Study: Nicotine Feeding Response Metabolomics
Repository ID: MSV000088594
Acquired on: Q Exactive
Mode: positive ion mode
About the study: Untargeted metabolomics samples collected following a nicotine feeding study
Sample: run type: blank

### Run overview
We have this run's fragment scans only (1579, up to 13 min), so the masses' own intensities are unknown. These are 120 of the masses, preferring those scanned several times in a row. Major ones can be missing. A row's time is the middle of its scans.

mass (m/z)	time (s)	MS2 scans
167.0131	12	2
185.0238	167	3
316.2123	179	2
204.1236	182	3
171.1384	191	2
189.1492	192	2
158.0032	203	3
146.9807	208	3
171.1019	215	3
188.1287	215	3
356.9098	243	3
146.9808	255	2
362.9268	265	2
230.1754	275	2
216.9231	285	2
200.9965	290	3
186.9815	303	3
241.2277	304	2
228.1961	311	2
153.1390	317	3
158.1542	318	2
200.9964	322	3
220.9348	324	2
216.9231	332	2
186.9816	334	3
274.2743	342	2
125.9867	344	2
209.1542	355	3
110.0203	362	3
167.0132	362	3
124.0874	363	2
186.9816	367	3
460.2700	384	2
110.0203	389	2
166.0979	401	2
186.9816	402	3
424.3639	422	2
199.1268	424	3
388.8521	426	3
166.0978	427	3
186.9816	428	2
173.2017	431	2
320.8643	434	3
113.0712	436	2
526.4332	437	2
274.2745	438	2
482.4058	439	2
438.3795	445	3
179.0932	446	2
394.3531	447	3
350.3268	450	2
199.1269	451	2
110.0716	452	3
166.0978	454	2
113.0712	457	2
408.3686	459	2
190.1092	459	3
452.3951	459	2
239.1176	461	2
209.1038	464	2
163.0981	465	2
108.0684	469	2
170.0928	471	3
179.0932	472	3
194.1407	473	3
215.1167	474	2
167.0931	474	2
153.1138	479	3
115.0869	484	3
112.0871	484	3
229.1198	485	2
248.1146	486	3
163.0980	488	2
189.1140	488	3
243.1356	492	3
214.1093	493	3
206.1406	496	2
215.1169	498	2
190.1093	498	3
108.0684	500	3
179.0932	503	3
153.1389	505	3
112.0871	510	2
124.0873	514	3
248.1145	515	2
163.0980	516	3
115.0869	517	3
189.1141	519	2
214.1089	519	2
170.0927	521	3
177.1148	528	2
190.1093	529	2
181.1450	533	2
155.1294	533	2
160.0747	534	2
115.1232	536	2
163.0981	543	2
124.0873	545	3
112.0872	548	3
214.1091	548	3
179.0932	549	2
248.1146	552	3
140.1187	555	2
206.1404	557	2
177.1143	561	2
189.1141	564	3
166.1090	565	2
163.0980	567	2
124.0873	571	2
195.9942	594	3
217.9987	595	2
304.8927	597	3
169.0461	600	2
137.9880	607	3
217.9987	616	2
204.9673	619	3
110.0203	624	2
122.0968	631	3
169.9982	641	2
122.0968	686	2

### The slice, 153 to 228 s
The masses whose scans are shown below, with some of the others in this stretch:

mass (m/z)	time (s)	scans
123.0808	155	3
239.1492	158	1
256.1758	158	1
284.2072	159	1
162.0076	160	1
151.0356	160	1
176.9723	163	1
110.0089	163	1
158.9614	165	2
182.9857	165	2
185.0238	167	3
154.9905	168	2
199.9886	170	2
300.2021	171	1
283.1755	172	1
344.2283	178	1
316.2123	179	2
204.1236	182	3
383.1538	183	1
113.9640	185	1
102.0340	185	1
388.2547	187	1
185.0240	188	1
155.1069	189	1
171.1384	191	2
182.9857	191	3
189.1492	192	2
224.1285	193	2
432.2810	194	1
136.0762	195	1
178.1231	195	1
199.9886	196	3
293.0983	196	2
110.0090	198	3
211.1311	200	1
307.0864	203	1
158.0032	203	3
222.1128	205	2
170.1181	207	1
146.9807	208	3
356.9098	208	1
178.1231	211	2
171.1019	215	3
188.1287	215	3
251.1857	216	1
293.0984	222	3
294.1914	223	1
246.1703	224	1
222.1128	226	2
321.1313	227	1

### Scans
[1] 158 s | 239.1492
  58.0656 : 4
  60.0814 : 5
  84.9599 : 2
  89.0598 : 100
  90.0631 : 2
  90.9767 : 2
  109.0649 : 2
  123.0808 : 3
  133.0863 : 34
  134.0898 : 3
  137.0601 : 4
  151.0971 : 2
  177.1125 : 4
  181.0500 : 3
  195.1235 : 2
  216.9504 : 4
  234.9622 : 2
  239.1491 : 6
Fragment formulas: 177.1125 C8H17O4+, 133.0863 C6H13O3+, 89.0598 C4H9O2+. Likely pentaethylene glycol, OCCOCCOCCOCCOCCO (C10H22O6, [M+H]+). (p = 0.84). Likely class: Organooxygen compounds.
Candidates for C10H22O6 [M+H]+, with the chance of each: pentaethylene glycol, OCCOCCOCCOCCOCCO 0.84; something else 0.16

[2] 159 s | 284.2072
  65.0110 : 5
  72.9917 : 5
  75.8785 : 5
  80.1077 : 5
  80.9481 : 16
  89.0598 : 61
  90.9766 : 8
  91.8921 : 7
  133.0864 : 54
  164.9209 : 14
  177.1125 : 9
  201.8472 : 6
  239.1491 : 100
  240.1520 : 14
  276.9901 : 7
Mass differences fit C2H7N to 239.1491. Likely formula C12H26O6 ([M+NH4]+, ion C12H30NO6+). (p = 0.81). Likely class: Organooxygen compounds.
Candidates for C12H26O6 [M+NH4]+, with the chance of each: 3,6,9,12,15-Pentaoxaheptadecan-1-ol, CCOCCOCCOCCOCCOCCO 0.28; something else 0.72

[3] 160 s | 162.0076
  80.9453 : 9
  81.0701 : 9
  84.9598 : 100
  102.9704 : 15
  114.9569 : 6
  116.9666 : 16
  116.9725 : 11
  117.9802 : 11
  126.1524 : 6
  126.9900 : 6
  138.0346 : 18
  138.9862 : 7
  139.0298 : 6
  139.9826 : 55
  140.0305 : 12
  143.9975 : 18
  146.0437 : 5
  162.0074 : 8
Likely inorganic or metal-containing ion. (p = 0.80)

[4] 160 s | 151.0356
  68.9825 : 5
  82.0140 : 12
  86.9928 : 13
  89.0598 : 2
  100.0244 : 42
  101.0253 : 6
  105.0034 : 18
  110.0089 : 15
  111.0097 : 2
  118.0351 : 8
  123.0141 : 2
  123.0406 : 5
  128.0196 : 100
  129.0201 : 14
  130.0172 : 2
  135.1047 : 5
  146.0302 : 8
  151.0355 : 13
Reads as magnesium adduct ion (MgC5H7N2O2+). (p = 0.79)

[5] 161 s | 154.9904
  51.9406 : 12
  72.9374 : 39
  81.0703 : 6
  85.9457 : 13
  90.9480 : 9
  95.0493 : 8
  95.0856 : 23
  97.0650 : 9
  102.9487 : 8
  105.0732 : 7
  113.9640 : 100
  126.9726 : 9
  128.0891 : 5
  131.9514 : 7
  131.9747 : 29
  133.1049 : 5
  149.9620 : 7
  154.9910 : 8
Likely inorganic or metal-containing ion. (p = 0.80)

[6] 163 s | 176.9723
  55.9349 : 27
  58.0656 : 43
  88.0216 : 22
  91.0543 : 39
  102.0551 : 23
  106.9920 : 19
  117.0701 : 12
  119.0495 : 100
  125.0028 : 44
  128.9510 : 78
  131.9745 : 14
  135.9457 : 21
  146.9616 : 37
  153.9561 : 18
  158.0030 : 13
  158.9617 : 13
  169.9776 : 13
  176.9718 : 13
Reads as iron adduct ion (FeC3H7NO4+). (p = 0.95)

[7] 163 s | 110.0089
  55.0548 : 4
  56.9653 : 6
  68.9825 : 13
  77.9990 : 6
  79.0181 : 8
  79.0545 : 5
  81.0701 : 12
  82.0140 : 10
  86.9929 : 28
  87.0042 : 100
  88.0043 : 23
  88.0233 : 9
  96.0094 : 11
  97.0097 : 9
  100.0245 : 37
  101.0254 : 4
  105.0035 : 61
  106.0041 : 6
Reads as magnesium adduct ion (MgC3H4NO2+). (p = 0.94)

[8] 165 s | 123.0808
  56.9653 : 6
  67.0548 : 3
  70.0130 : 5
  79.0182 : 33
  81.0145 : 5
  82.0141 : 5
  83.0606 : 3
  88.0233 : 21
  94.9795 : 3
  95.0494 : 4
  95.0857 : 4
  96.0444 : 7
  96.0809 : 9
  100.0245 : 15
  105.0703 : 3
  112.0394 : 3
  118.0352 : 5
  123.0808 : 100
Mass differences fit CO to 95.0857, C2H4 to 95.0494. Likely formula C8H10O ([M+H]+, ion C8H11O+).

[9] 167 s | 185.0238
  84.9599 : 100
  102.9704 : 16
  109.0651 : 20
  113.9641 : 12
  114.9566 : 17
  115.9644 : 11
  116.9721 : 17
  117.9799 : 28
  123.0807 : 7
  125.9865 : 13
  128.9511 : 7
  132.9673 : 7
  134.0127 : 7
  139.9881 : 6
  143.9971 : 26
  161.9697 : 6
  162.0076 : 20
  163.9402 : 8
Likely inorganic or metal-containing ion. (p = 0.80)

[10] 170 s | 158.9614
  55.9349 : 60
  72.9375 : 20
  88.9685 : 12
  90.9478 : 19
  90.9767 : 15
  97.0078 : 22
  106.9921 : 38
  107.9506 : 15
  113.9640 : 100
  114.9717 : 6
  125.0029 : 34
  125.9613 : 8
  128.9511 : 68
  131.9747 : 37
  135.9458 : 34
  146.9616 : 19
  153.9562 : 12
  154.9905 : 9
Likely salt cluster ion. (p = 0.80)

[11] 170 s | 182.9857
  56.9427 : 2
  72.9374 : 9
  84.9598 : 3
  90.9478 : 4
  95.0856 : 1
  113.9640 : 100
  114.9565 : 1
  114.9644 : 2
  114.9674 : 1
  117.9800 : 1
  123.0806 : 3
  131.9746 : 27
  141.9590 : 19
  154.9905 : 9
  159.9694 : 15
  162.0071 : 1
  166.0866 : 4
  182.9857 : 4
Likely inorganic or metal-containing ion. (p = 0.80)

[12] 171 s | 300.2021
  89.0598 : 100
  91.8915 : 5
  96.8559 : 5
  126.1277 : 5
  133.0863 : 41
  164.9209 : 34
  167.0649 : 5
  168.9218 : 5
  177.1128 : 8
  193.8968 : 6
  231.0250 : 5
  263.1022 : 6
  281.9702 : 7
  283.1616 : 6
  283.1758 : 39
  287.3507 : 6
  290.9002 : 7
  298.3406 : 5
Mass differences fit NH3 to 283.1758. Likely Hexaethylene glycol, OCCOCCOCCOCCOCCOCCO (C12H26O7, [M+NH4]+). This scan alone may not settle the call. (p = 0.88).
Candidates for C12H26O7 [M+NH4]+, with the chance of each: Hexaethylene glycol, OCCOCCOCCOCCOCCOCCO 0.88; something else 0.12

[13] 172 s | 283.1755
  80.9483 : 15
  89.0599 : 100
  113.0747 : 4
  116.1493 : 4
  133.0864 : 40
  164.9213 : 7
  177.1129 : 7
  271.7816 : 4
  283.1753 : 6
Comes out with scan 12, and together they fit one molecule, C12H26O7, as [M+NH4]+ there and [M+H]+ here. C12H26O7, seen as [M+H]+; assigned to Hexaethylene glycol, OCCOCCOCCOCCOCCOCCO. (p = 0.96). Likely class: Organooxygen compounds.
Candidates for C12H26O7 [M+H]+, with the chance of each: Hexaethylene glycol, OCCOCCOCCOCCOCCOCCO 0.96; something else 0.04

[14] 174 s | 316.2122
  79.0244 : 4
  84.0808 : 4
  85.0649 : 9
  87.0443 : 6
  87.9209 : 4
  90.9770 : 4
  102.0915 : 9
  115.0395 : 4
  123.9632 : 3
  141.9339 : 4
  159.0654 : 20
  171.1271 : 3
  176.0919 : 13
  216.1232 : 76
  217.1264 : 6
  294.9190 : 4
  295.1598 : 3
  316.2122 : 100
Tentatively COC(=O)CCC(=O)OCCN1C(C)(C)CC(O)CC1(C)C (C16H29NO5, [M+H]+). (p = 0.62).
Candidates for C16H29NO5 [M+H]+, with the chance of each: COC(=O)CCC(=O)OCCN1C(C)(C)CC(O)CC1(C)C 0.62; C=C(CC(=O)OC)OOCCN1C(C)(C)CC(O)CC1(C)C 0.06; COC(=O)CCC(=O)OCCN1C(C)(C)CCC(O)C1(C)C 0.03; something else 0.29

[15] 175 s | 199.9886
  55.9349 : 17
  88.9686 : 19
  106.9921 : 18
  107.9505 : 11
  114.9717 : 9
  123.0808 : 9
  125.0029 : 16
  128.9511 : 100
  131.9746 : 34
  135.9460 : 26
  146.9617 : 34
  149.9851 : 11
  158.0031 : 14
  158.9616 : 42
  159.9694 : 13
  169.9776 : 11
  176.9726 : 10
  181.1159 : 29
Likely inorganic or metal-containing ion. (p = 0.80)

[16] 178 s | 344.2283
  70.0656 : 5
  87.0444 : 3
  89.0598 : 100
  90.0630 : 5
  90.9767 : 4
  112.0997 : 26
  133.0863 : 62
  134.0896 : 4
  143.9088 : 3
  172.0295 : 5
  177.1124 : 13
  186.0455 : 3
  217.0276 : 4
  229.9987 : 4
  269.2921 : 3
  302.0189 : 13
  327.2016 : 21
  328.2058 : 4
Mass differences fit NH3 to 327.2016. Fragment formulas: 327.2016 C14H31O8+, 177.1124 C8H17O4+, 133.0863 C6H13O3+, 89.0598 C4H9O2+. Likely heptaethylene glycol, OCCOCCOCCOCCOCCOCCOCCO (C14H30O8, [M+NH4]+). (p = 0.89). Likely class: Organooxygen compounds.
Candidates for C14H30O8 [M+NH4]+, with the chance of each: heptaethylene glycol, OCCOCCOCCOCCOCCOCCOCCO 0.89; something else 0.11

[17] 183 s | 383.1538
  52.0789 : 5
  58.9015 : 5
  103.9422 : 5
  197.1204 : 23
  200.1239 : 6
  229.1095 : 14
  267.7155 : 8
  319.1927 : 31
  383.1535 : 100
Candidate ion formulas, none certain: C20H23N4O2S+ 0.27.

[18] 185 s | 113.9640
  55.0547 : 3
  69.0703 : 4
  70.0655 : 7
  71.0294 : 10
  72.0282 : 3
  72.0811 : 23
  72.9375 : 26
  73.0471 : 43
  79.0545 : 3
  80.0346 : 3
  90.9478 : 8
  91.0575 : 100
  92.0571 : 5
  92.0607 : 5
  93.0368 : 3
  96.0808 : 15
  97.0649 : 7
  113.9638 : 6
No confident match or formula.

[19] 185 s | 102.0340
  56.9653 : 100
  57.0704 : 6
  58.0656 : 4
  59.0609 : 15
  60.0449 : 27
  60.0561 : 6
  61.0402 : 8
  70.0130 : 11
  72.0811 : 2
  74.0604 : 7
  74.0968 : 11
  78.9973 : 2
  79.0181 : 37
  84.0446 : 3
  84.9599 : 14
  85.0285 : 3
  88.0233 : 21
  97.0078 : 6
No annotation.

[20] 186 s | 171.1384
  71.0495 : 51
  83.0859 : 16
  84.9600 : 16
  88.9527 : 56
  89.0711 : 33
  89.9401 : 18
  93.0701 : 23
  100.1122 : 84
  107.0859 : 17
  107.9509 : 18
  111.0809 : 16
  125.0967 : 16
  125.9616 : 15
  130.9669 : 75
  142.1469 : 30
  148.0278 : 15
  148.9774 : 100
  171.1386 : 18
Mass differences fit C2H6O to 125.0967. Peaks explained: 93.0701 C7H9+, 71.0495 C4H7O+. Likely formula C10H18O2 ([M+H]+, ion C10H19O2+). Much of the strong signal is not assigned to this ion.

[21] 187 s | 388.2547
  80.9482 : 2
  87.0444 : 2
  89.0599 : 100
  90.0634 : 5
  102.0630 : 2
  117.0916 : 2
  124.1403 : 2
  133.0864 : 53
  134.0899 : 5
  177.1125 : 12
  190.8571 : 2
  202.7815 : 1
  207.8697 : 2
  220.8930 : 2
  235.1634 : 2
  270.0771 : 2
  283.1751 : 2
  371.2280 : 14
Mass differences fit NH3 to 371.2280. Likely Octaethylene glycol, OCCOCCOCCOCCOCCOCCOCCOCCO (C16H34O9, [M+NH4]+). (p = 0.89).
Candidates for C16H34O9 [M+NH4]+, with the chance of each: Octaethylene glycol, OCCOCCOCCOCCOCCOCCOCCOCCO 0.89; something else 0.11

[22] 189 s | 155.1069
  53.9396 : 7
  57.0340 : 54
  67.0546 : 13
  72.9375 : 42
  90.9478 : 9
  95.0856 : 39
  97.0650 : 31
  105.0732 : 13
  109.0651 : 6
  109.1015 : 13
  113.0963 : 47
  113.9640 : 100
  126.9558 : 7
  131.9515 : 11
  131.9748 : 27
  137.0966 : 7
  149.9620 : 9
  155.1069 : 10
Mass differences fit C2H2O to 113.0963, CH2O2 to 109.1015, C2H4O2 to 95.0856. Assigned product ions: 113.0963 C7H13O+, 97.0650 C6H9O+, 95.0856 C7H11+, 57.0340 C3H5O+. Best ion formula, uncertain: C9H15O2+. (p = 0.52).
Candidates for C9H14O2 [M+H]+, with the chance of each: non-3-ene-2,7-dione, CCC(=O)CCC=CC(C)=O 0.31; 4-methyloct-3-ene-2,6-dione, CCC(=O)CC(C)=CC(C)=O 0.05; 4-methyloct-4-ene-3,6-dione, CCC(=O)C=C(C)C(=O)CC 0.04; something else 0.60

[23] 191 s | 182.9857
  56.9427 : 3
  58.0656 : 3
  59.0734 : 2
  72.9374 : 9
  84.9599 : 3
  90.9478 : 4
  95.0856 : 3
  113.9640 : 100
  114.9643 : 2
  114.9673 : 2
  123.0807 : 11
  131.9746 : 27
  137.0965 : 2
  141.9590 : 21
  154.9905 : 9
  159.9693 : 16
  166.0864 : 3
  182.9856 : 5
Likely inorganic or metal-containing ion. (p = 0.80)

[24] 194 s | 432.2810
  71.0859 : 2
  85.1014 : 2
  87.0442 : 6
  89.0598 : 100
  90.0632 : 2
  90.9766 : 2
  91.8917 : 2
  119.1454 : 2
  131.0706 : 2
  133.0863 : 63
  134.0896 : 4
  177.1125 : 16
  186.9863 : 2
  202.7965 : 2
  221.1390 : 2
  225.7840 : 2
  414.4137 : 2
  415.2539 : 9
Likely Nonaethylene glycol, OCCOCCOCCOCCOCCOCCOCCOCCOCCO (C18H38O10, [M+NH4]+). (p = 0.87). Likely class: Organooxygen compounds.
Candidates for C18H38O10 [M+NH4]+, with the chance of each: Nonaethylene glycol, OCCOCCOCCOCCOCCOCCOCCOCCOCCO 0.87; something else 0.13

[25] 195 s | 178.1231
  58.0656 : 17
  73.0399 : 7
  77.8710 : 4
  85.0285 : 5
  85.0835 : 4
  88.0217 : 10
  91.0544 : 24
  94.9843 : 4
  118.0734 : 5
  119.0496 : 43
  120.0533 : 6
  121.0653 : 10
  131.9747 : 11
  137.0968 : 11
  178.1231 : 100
Composition C11H16NO+; not identified further. (p = 1.00).
Candidates for C11H16NO [M]+, with the chance of each: (3-formylphenyl)methyl-trimethylazanium, C[N+](C)(C)Cc1cccc(C=O)c1 0.33; (2-formylphenyl)methyl-trimethylazanium, C[N+](C)(C)Cc1ccccc1C=O 0.27; trimethyl(phenacyl)azanium, C[N+](C)(C)CC(=O)c1ccccc1 0.16; (4-formylphenyl)methyl-trimethylazanium, C[N+](C)(C)Cc1ccc(C=O)cc1 0.04; something else 0.20

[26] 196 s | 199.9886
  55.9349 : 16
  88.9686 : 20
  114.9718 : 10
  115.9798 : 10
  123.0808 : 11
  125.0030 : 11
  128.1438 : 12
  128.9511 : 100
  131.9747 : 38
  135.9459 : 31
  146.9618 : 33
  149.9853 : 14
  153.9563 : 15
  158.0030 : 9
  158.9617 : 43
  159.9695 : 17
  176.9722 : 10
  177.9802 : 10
Likely inorganic or metal-containing ion. (p = 0.80)

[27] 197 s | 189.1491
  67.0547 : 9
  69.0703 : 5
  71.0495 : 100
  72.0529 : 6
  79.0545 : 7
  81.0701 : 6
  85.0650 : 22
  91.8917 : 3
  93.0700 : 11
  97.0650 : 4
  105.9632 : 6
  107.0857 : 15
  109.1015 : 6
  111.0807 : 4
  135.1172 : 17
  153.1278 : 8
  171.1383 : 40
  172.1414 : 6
Peaks explained: 171.1383 C10H19O2+, 71.0495 C4H7O+. Likely formula C10H20O3 ([M+H]+, ion C10H21O3+). (p = 0.96).
Candidates for C10H20O3 [M+H]+, with the chance of each: 10-Hydroxydecanoic acid, O=C(O)CCCCCCCCCO 0.06; 2,6-Dimethyl-7-octene-2,3,6-triol, C=CC(C)(O)CCC(O)C(C)(C)O 0.04; something else 0.90

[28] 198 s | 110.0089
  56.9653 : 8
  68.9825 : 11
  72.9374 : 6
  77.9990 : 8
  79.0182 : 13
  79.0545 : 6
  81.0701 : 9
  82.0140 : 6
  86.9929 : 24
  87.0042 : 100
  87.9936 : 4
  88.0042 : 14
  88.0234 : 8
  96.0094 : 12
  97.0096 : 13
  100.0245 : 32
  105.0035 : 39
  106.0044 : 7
Reads as magnesium adduct ion (MgC3H4NO2+). (p = 0.94)

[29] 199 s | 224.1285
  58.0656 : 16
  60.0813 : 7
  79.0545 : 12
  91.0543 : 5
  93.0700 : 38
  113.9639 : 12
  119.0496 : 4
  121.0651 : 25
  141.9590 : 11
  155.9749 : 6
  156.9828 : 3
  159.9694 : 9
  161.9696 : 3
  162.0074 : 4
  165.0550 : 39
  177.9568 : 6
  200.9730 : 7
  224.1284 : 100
Composition C12H18NO3+; not identified further. (p = 1.00)

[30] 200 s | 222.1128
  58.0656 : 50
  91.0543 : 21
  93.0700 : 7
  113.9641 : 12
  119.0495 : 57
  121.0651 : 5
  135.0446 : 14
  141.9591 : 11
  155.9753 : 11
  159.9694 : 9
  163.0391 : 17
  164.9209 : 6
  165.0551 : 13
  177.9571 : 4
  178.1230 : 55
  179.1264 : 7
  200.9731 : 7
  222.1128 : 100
Composition C12H16NO3+; not identified further. (p = 1.00)

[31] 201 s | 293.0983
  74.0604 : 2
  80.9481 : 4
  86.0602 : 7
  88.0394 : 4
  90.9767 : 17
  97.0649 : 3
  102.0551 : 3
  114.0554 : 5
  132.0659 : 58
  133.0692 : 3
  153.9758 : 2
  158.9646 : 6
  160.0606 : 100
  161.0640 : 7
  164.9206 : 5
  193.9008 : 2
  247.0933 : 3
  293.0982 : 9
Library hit: EDTA; C10H16N2O8; [M+H]+; O=C(O)CN(CCN(CC(=O)O)CC(=O)O)CC(=O)O. Compound class: Organic acids and derivatives > Carboxylic acids and derivatives.

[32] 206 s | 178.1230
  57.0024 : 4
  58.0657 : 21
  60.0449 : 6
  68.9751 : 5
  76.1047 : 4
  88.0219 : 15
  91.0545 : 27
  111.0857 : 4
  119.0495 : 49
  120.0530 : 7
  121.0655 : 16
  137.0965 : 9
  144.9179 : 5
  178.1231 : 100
Fragments: 119.0495 C8H7O+, 91.0545 C7H7+. Composition C11H16NO+; not identified further. (p = 1.00)

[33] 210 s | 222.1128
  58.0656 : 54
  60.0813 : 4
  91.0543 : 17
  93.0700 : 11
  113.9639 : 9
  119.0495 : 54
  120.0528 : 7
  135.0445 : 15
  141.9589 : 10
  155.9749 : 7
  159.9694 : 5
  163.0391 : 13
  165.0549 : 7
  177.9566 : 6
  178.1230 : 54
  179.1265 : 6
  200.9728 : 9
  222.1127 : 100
Composition C12H16NO3+; not identified further. (p = 1.00)

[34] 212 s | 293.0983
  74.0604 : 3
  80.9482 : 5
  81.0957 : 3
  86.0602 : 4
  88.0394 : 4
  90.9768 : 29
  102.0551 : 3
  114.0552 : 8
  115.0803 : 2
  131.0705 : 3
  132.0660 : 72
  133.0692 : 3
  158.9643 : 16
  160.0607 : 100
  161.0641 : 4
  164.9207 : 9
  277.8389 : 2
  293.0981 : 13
Peaks explained: 160.0607 C6H10NO4+, 132.0660 C5H10NO3+. [M+H]+ of C10H16N2O8: EDTA, O=C(O)CN(CCN(CC(=O)O)CC(=O)O)CC(=O)O, or an isomer much like it. (p = 0.99). Likely class: Carboxylic acids and derivatives.
Candidates for C10H16N2O8 [M+H]+, with the chance of each: EDTA, O=C(O)CN(CCN(CC(=O)O)CC(=O)O)CC(=O)O 0.46; something else 0.54

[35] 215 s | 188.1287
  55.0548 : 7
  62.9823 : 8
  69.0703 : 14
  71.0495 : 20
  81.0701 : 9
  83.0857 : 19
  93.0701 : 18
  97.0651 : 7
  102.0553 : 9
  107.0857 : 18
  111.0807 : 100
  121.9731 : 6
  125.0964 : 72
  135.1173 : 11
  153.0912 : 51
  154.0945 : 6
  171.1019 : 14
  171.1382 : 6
Likely formula C9H14O3 ([M+NH4]+, ion C9H18NO3+). (p = 0.92).
Candidates for C9H14O3 [M+NH4]+, with the chance of each: 5-acetyl-4,4,5-trimethyloxolan-2-one, CC(=O)C1(C)OC(=O)CC1(C)C 0.06; 7-acetyl-7-methyloxepan-2-one, CC(=O)C1(C)CCCCC(=O)O1 0.04; something else 0.90

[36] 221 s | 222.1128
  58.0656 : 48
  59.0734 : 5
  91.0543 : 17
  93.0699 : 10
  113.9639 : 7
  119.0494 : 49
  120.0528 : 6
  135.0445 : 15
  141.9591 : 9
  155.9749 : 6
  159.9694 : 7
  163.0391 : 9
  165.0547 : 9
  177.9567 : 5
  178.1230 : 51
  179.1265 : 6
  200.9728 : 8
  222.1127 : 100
Composition C12H16NO3+; not identified further. (p = 1.00)

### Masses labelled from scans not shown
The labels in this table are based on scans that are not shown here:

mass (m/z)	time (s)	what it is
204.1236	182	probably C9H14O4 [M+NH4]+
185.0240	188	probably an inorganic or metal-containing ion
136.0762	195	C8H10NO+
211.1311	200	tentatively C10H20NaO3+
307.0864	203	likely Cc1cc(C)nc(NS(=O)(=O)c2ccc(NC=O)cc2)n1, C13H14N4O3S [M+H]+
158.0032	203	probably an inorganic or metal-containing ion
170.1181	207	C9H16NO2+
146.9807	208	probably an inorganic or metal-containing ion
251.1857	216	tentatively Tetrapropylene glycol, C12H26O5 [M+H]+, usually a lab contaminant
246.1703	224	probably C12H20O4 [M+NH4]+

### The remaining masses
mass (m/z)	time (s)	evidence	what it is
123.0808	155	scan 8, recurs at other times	probably C8H10O [M+H]+ (perhaps background, or a peak's tail)
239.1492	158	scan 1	likely pentaethylene glycol, C10H22O6 [M+H]+, usually a lab contaminant
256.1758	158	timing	probably [M+NH4]+ of the molecule that gives 239.1492 (likely pentaethylene glycol), usually a lab contaminant
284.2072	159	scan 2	probably C12H26O6 [M+NH4]+
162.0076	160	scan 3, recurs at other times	probably an inorganic or metal-containing ion (perhaps background, or a peak's tail)
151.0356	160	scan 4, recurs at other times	probably a magnesium adduct ion (perhaps background, or a peak's tail)
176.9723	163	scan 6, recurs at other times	probably an iron adduct ion (perhaps background, or a peak's tail)
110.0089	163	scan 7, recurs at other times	probably a magnesium adduct ion (perhaps background, or a peak's tail)
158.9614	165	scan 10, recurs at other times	probably a salt cluster ion (perhaps background, or a peak's tail)
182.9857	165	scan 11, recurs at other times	probably an inorganic or metal-containing ion (perhaps background, or a peak's tail)
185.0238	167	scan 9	probably an inorganic or metal-containing ion
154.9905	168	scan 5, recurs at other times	probably an inorganic or metal-containing ion (perhaps background, or a peak's tail)
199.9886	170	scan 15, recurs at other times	probably an inorganic or metal-containing ion (perhaps background, or a peak's tail)
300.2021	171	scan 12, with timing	probably [M+NH4]+ of the molecule that gives 283.1755 (Hexaethylene glycol), usually a lab contaminant
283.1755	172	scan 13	Hexaethylene glycol, C12H26O7 [M+H]+, usually a lab contaminant
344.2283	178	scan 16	likely heptaethylene glycol, C14H30O8 [M+NH4]+, usually a lab contaminant
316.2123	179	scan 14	tentatively COC(=O)CCC(=O)OCCN1C(C)(C)CC(O)CC1(C)C, C16H29NO5 [M+H]+, usually a lab contaminant
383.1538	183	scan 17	no label
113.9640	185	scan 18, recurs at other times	no label (perhaps background, or a peak's tail)
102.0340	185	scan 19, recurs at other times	no label (perhaps background, or a peak's tail)
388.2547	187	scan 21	likely Octaethylene glycol, C16H34O9 [M+NH4]+, usually a lab contaminant
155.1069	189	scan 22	tentatively C9H15O2+
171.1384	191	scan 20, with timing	probably [M+H-H2O]+ of the molecule that gives 189.1492 (C10H20O3)
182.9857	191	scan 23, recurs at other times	probably an inorganic or metal-containing ion (perhaps background, or a peak's tail)
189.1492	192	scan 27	probably C10H20O3 [M+H]+
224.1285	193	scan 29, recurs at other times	C12H18NO3+ (perhaps background, or a peak's tail)
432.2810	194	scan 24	likely Nonaethylene glycol, C18H38O10 [M+NH4]+, usually a lab contaminant
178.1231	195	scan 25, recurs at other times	C11H16NO+ (perhaps background, or a peak's tail)
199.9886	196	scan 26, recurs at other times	probably an inorganic or metal-containing ion (perhaps background, or a peak's tail)
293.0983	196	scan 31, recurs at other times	putatively EDTA, C10H16N2O8 [M+H]+, usually a lab contaminant (perhaps background, or a peak's tail)
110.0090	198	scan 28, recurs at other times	probably a magnesium adduct ion (perhaps background, or a peak's tail)
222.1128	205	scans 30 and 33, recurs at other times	C12H16NO3+ (perhaps background, or a peak's tail)
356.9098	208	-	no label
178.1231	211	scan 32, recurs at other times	C11H16NO+ (perhaps background, or a peak's tail)
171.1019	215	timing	probably [M+H]+ of the molecule that gives 188.1287 (C9H14O3)
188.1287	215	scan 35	probably C9H14O3 [M+NH4]+
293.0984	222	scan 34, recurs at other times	EDTA or an isomer, C10H16N2O8 [M+H]+, usually a lab contaminant (perhaps background, or a peak's tail)
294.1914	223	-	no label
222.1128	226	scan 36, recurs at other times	C12H16NO3+ (perhaps background, or a peak's tail)
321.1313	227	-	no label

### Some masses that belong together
- At 158 s, 2 masses probably come from one molecule, likely pentaethylene glycol (C10H22O6), usually a lab contaminant: 239.1492 [M+H]+ and 256.1758 [M+NH4]+.
- At 172 s, 2 masses probably come from one molecule, Hexaethylene glycol (C12H26O7), usually a lab contaminant: 283.1755 [M+H]+ and 300.2021 [M+NH4]+.
- At 192 s, 2 masses probably come from one molecule, C10H20O3: 189.1492 [M+H]+ and 171.1384 [M+H-H2O]+.
- At 215 s, 2 masses probably come from one molecule, C9H14O3: 188.1287 [M+NH4]+ and 171.1019 [M+H]+.